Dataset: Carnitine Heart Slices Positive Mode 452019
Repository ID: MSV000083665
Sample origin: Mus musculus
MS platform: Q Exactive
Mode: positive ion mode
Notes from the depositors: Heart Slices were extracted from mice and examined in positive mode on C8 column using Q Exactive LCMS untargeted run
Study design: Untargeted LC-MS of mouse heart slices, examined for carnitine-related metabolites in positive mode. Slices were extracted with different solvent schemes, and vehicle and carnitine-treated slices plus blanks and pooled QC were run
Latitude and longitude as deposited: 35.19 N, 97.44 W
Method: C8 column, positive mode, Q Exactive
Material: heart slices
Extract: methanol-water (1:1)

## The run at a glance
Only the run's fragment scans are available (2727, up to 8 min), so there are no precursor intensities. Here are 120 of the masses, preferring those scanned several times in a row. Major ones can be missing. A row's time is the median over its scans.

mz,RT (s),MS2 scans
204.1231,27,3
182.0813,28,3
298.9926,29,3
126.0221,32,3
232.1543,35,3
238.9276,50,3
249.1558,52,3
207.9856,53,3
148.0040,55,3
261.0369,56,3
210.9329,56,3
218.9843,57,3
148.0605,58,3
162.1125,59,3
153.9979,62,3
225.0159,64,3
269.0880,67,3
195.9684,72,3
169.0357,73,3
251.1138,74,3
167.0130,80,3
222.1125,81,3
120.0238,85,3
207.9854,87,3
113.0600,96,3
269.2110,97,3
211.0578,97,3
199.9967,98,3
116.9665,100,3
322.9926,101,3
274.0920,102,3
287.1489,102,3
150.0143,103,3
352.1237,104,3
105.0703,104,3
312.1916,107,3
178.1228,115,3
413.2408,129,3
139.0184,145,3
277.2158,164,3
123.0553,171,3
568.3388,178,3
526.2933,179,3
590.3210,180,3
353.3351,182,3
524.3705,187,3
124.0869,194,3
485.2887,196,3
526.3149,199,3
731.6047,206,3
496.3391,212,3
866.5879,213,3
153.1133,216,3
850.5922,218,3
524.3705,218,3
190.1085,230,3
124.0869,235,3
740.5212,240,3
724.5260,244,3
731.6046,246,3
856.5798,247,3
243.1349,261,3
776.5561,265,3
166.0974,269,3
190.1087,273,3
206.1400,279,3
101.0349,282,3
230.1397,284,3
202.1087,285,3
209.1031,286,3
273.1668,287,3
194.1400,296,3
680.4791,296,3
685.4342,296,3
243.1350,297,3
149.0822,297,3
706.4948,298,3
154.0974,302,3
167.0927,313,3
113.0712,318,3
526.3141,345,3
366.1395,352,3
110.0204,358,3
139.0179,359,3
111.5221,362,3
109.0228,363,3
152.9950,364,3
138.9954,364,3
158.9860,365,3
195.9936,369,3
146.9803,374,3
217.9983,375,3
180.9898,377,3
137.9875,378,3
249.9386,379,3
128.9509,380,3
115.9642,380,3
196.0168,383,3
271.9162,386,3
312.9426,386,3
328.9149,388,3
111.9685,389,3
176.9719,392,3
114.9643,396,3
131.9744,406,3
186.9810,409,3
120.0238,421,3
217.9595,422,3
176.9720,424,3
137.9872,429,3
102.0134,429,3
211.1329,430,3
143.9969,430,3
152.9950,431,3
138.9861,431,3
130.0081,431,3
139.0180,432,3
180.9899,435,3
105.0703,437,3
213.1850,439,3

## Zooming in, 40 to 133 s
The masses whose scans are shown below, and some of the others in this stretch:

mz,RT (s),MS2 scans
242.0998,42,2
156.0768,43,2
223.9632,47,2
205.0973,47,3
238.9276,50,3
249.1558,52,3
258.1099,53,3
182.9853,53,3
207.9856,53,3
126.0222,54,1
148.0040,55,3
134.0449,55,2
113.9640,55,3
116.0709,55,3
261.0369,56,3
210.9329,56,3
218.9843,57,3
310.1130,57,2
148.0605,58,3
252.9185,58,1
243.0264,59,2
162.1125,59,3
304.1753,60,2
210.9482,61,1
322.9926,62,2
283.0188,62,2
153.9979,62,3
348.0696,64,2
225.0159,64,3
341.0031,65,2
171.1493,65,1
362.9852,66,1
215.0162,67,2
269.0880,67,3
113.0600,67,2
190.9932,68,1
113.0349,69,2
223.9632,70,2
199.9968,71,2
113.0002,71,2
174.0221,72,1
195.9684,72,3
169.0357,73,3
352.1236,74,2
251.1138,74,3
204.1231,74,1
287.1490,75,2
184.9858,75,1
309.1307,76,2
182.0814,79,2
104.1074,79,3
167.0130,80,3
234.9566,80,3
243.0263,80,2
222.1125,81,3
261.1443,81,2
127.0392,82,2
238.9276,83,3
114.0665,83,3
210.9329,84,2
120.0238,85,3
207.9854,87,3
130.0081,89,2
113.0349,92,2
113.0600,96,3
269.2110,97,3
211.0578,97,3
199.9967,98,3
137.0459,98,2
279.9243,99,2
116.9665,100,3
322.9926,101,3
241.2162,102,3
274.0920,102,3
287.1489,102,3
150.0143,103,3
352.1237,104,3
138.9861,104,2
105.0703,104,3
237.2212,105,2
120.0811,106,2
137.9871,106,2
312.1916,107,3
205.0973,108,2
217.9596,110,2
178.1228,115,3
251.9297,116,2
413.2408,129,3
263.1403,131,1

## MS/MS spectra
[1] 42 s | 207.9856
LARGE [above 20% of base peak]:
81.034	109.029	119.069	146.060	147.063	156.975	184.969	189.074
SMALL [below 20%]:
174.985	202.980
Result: Likely inorganic or metal-containing ion. This scan alone may not settle the call. (p = 0.78)

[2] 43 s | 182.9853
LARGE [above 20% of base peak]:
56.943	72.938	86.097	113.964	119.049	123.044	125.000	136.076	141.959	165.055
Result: Reads as iron adduct ion (FeC5H7N2O2+). (p = 0.93)

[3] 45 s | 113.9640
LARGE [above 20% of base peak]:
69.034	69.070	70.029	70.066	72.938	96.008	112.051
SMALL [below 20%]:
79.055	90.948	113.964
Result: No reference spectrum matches. No confident formula.

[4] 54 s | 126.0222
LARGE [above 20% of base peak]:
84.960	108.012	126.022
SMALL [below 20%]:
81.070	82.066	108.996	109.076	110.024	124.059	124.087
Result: Taurine, NCCS(=O)(=O)O; C2H7NO3S, [M+H]+. No standard was run. (p = 0.93).
Candidates for C2H7NO3S [M+H]+, with the chance of each: Taurine, NCCS(=O)(=O)O, p=93%; none of these, p=7%
Fragment ions: 108.012 C2H6NO2S+ (loss of H2O); 108.996 C2H5O3S+ (loss of NH3); 126.022 C2H8NO3S+ precursor

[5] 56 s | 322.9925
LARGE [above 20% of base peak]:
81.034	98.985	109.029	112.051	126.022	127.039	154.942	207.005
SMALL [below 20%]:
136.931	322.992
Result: Ion formula C6H13O11P2+; adduct and structure open. (p = 0.99).
Fragment ions: 81.034 C5H5O+; 98.985 H4O4P+; 109.029 C6H5O2+; 127.039 C6H7O3+; 322.992 C6H13O11P2+ precursor

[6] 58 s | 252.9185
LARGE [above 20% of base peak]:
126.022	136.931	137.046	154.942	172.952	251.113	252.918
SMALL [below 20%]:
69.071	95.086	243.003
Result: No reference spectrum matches. No confident formula. Neutral losses: HPO3 to 172.952, H3PO4 to 154.942.

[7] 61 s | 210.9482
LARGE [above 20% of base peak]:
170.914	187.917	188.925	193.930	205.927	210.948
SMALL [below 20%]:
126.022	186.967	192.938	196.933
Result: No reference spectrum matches. No confident formula. Neutral losses: H2O to 192.938.

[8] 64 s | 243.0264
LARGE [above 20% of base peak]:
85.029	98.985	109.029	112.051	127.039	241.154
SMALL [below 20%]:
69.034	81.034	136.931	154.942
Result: Ion formula C6H12O8P+; adduct and structure open. This ion alone may not settle the call. (p = 0.98).
Fragment ions: 69.034 C4H5O+; 81.034 C5H5O+; 85.029 C4H5O2+; 98.985 H4O4P+; 109.029 C6H5O2+; 127.039 C6H7O3+

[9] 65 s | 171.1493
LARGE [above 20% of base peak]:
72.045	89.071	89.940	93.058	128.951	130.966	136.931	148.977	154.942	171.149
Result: Tentative composition C9H19N2O+. This scan alone may not settle the call.

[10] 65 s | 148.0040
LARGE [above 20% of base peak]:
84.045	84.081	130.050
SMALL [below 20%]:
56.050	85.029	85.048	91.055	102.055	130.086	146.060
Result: Elutes with scan 4, and the two masses fit one molecule, C2H7NO3S, as [M+H]+ there and [M+Na]+ here. The ion is then C2H7NNaO3S+.

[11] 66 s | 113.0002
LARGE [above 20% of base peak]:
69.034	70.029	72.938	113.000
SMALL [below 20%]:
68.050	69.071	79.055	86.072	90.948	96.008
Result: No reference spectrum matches. No confident formula.

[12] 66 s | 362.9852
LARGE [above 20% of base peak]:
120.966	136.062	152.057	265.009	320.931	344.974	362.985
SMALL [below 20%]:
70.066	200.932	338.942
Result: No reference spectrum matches. No confident formula. Neutral losses: H3PO4 to 265.009, C6H10O5 to 200.932. Fragments with one fitting formula: 70.066 C4H8N+. Often a marker: 70.066 (proline immonium); isomers are possible.

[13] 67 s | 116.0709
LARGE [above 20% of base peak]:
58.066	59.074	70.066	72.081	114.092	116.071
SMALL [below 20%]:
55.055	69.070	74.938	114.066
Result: Likely formula C5H9NO2 ([M+H]+, ion C5H10NO2+). (p = 0.86).
Candidates for C5H9NO2 [M+H]+, with the chance of each: Proline, O=C(O)C1CCCN1, p=25%; Allylglycine, C=CCC(N)C(=O)O, p=7%; none of these, p=68%
Fragment ions: 55.055 C4H7+ (loss of CH3NO2); 58.066 C3H8N+ (loss of C2H2O2); 70.066 C4H8N+ (loss of CH2O2); 72.081 C4H10N+ (loss of CO2); 116.071 C5H10NO2+ precursor

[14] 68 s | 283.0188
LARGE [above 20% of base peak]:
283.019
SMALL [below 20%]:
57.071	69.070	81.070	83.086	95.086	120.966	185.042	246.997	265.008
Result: Likely formula C6H13O9P ([M+Na]+, ion C6H13NaO9P+).

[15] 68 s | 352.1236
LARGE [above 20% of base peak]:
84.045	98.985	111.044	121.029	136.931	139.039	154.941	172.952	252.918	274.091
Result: Likely formula C13H21NO10 ([M+H]+, ion C13H22NO10+). (p = 0.83).
Candidates for C13H21NO10 [M+H]+, with the chance of each: N-Acetyl-9-O-acetylneuraminic acid, CC(=O)NC1C(O)CC(O)(C(=O)O)OC1C(O)C(O)COC(C)=O, p=23%; 7-O-Acetyl-N-acetylneuraminic acid, CC(=O)NC1C(O)CC(O)(C(=O)O)OC1C(OC(C)=O)C(O)CO, p=6%; CC(=O)NC1C(OC(C)=O)CC(O)(C(=O)O)OC1C(O)C(O)CO, p=5%; none of these, p=66%
Fragment ions: 84.045 C4H6NO+; 111.044 C6H7O2+; 121.029 C7H5O2+; 139.039 C7H7O3+

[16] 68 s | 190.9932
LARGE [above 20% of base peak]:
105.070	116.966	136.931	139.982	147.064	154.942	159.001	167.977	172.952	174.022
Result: Likely inorganic or metal-containing ion. This scan alone may not settle the call. (p = 0.78)

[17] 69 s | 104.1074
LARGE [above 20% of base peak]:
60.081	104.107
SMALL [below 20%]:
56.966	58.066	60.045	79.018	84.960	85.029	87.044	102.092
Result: Tentative composition C5H14NO+. (p = 0.83).
Fragment ions: 58.066 C3H8N+ (loss of C2H6O); 60.045 C2H6NO+ (loss of C3H8); 60.081 C3H10N+ (loss of C2H4O); 104.107 C5H14NO+ precursor

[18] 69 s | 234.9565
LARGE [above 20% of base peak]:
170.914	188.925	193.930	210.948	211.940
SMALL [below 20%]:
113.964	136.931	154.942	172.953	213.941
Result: Likely inorganic or metal-containing ion. (p = 0.80)

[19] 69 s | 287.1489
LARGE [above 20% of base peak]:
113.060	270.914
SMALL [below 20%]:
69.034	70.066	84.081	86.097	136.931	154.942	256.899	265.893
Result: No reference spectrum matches. No confident formula. Fragments with one fitting formula: 86.097 C5H12N+, 84.081 C5H10N+, 70.066 C4H8N+, 69.034 C4H5O+. Often a marker: 70.066 (proline immonium); isomers are possible.

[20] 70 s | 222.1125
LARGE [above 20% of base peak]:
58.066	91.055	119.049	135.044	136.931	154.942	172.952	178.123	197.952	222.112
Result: Ion formula C12H16NO3+; adduct and structure open. This scan alone may not settle the call.

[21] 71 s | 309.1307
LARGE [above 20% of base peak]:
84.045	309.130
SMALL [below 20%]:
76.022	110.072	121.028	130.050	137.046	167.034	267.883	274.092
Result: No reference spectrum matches. No confident formula. Fragments with one fitting formula: 130.050 C5H8NO3+, 84.045 C4H6NO+. Often a marker: 84.045 (glutamate or glutamine fragment); isomers are possible.

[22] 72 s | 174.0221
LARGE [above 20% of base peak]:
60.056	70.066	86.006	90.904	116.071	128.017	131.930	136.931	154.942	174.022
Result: Tentative composition C6H8NO3S+. The call may need more than this one scan.

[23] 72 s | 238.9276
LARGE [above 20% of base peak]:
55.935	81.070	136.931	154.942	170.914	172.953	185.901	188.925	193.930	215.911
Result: Likely inorganic or metal-containing ion. (p = 0.80)

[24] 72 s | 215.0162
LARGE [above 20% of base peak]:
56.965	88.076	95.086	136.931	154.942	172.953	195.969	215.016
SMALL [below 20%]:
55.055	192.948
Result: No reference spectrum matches. No confident formula.

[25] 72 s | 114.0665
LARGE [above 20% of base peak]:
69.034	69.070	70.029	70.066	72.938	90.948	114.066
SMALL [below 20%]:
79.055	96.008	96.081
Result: Tentative composition C4H8N3O+. This scan alone may not settle the call.

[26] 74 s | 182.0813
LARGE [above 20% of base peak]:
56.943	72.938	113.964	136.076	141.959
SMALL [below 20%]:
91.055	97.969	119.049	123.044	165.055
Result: Ion formula C9H12NO3+; adduct and structure open. Much of the strong signal is not assigned to this ion.

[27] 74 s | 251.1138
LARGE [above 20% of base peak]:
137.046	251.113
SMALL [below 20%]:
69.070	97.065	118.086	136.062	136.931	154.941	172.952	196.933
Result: Likely formula C11H14N4O3 ([M+H]+, ion C11H15N4O3+). This scan alone may not settle the call. (p = 0.87).
Candidates for C11H14N4O3 [M+H]+, with the chance of each: O=C(O)CCCCCn1cnc2c(=O)[nH]cnc21 (in silico), p=15%; Aristeromycin M, CC1CC(n2cnc3c(=O)[nH]cnc32)C(O)C1O, p=5%; none of these, p=80%
Fragment ions: 69.070 C5H9+; 97.065 C6H9O+; 118.086 C5H12NO2+; 137.046 C5H5N4O+; 251.113 C11H15N4O3+ precursor

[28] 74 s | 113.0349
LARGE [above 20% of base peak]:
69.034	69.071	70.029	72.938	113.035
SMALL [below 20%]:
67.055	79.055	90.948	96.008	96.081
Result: Ion formula C4H5N2O2+; adduct and structure open.

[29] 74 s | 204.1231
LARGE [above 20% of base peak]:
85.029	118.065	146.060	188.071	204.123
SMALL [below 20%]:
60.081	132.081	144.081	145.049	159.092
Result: Ion formula C9H18NO4+; adduct and structure open. Much of the strong signal is not assigned to this ion.

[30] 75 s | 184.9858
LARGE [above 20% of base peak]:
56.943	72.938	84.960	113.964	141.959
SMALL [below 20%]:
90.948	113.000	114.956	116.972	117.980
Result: Likely inorganic or metal-containing ion. (p = 0.80)

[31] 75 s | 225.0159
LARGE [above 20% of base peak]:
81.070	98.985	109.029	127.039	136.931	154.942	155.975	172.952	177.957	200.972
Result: Tentative composition C6H10O7P+. The call may need more than this one scan. Much of the strong signal is not assigned to this ion.

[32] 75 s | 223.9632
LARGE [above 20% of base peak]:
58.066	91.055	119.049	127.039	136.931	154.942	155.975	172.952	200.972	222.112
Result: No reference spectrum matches. No confident formula.

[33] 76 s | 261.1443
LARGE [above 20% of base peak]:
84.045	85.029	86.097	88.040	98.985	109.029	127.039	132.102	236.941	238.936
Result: Likely formula C11H20N2O5 ([M+H]+, ion C11H21N2O5+). (p = 0.80). Likely class: Carboxylic acids and derivatives.
Candidates for C11H20N2O5 [M+H]+, with the chance of each: gamma-Glu-Ile, CCC(C)C(NC(=O)CCC(N)C(=O)O)C(=O)O, p=34%; gamma-Glutamylleucine, CC(C)CC(NC(=O)CCC(N)C(=O)O)C(=O)O, p=18%; Gaburedin B, CC(C)CC(NC(=O)NCCCC(=O)O)C(=O)O, p=4%; none of these, p=44%
Fragment ions: 84.045 C4H6NO+; 85.029 C4H5O2+; 86.097 C5H12N+; 88.040 C3H6NO2+; 109.029 C6H5O2+; 127.039 C6H7O3+; 132.102 C6H14NO2+

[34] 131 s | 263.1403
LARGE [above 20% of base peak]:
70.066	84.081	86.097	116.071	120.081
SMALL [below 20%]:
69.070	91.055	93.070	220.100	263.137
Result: Tentative composition C11H23N2O3S+. The call may need more than this one scan. (p = 0.67).
Candidates for C11H22N2O3S [M+H]+, with the chance of each: Leu-met, CSCCC(NC(=O)C(N)CC(C)C)C(=O)O, p=27%; H-Ile-Met-OH, CCC(C)C(N)C(=O)NC(CCSC)C(=O)O, p=5%; none of these, p=68%
Fragment ions: 69.070 C5H9+; 70.066 C4H8N+; 84.081 C5H10N+; 86.097 C5H12N+; 91.055 C7H7+; 93.070 C7H9+; 116.071 C5H10NO2+; 120.081 C8H10N+; 220.100 C9H18NO3S+ (loss of C2H5N)

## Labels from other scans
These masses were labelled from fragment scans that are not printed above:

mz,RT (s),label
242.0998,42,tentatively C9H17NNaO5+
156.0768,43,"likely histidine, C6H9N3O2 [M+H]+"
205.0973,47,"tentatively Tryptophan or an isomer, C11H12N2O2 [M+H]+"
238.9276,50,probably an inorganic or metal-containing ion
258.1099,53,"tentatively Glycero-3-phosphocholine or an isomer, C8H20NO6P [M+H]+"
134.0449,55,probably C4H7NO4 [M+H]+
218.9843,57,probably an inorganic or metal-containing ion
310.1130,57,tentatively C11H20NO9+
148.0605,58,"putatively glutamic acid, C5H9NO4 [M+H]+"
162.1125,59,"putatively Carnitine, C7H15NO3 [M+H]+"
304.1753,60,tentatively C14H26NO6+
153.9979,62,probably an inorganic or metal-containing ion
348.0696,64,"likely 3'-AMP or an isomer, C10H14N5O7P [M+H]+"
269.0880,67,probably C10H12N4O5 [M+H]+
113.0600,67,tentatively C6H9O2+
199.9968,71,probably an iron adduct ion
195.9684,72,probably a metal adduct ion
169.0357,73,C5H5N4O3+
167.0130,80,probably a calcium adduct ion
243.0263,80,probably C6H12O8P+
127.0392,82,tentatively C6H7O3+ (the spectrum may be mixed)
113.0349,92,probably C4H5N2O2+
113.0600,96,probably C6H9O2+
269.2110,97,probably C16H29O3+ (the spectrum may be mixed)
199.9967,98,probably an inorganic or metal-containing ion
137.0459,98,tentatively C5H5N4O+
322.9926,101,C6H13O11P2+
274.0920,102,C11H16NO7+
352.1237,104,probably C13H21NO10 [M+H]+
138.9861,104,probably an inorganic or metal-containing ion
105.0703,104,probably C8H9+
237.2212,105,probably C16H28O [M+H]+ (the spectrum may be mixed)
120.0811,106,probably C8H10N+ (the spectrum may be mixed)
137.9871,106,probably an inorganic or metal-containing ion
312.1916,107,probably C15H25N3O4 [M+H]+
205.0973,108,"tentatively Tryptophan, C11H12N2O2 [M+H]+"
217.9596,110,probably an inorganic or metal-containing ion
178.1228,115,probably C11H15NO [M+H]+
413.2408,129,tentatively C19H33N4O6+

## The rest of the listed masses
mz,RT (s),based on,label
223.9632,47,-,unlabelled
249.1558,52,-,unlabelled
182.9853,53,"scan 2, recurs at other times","probably an iron adduct ion (perhaps background, or a peak's tail)"
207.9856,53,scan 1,probably an inorganic or metal-containing ion
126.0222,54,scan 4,"Taurine, C2H7NO3S [M+H]+"
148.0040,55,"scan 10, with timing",probably [M+Na]+ of the molecule that gives 126.0222 (Taurine)
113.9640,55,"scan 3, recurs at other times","unlabelled (perhaps background, or a peak's tail)"
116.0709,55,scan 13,probably C5H9NO2 [M+H]+
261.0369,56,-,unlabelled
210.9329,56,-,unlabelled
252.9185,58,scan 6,unlabelled
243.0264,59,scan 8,probably C6H12O8P+
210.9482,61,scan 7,unlabelled
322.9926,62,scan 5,C6H13O11P2+
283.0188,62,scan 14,probably C6H13O9P [M+Na]+
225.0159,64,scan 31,tentatively C6H10O7P+ (the spectrum may be mixed)
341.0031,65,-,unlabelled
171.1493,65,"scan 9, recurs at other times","tentatively C9H19N2O+ (perhaps background, or a peak's tail)"
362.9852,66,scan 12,unlabelled
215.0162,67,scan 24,unlabelled
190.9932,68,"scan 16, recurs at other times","probably an inorganic or metal-containing ion (perhaps background, or a peak's tail)"
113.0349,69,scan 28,probably C4H5N2O2+
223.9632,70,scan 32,unlabelled
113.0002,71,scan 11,unlabelled
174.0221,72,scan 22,tentatively C6H8NO3S+
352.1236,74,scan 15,probably C13H21NO10 [M+H]+
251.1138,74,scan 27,probably C11H14N4O3 [M+H]+
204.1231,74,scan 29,probably C9H18NO4+ (the spectrum may be mixed)
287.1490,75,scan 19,unlabelled
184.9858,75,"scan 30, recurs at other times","probably an inorganic or metal-containing ion (perhaps background, or a peak's tail)"
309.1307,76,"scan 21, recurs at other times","unlabelled (perhaps background, or a peak's tail)"
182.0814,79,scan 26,probably C9H12NO3+ (the spectrum may be mixed)
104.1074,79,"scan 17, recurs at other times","tentatively C5H14NO+ (perhaps background, or a peak's tail)"
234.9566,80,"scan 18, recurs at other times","probably an inorganic or metal-containing ion (perhaps background, or a peak's tail)"
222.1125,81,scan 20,probably C12H16NO3+
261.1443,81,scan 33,probably C11H20N2O5 [M+H]+
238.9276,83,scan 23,probably an inorganic or metal-containing ion
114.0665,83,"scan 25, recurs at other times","tentatively C4H8N3O+ (perhaps background, or a peak's tail)"
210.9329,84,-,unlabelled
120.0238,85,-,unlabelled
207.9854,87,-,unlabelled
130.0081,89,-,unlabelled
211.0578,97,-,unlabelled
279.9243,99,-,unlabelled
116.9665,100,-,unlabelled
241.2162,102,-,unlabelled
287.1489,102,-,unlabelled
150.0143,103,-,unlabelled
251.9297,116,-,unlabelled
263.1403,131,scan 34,tentatively C11H23N2O3S+

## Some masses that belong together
- At 54 s, 2 masses probably come from one molecule, Taurine (C2H7NO3S): 126.0222 [M+H]+ and 148.0040 [M+Na]+.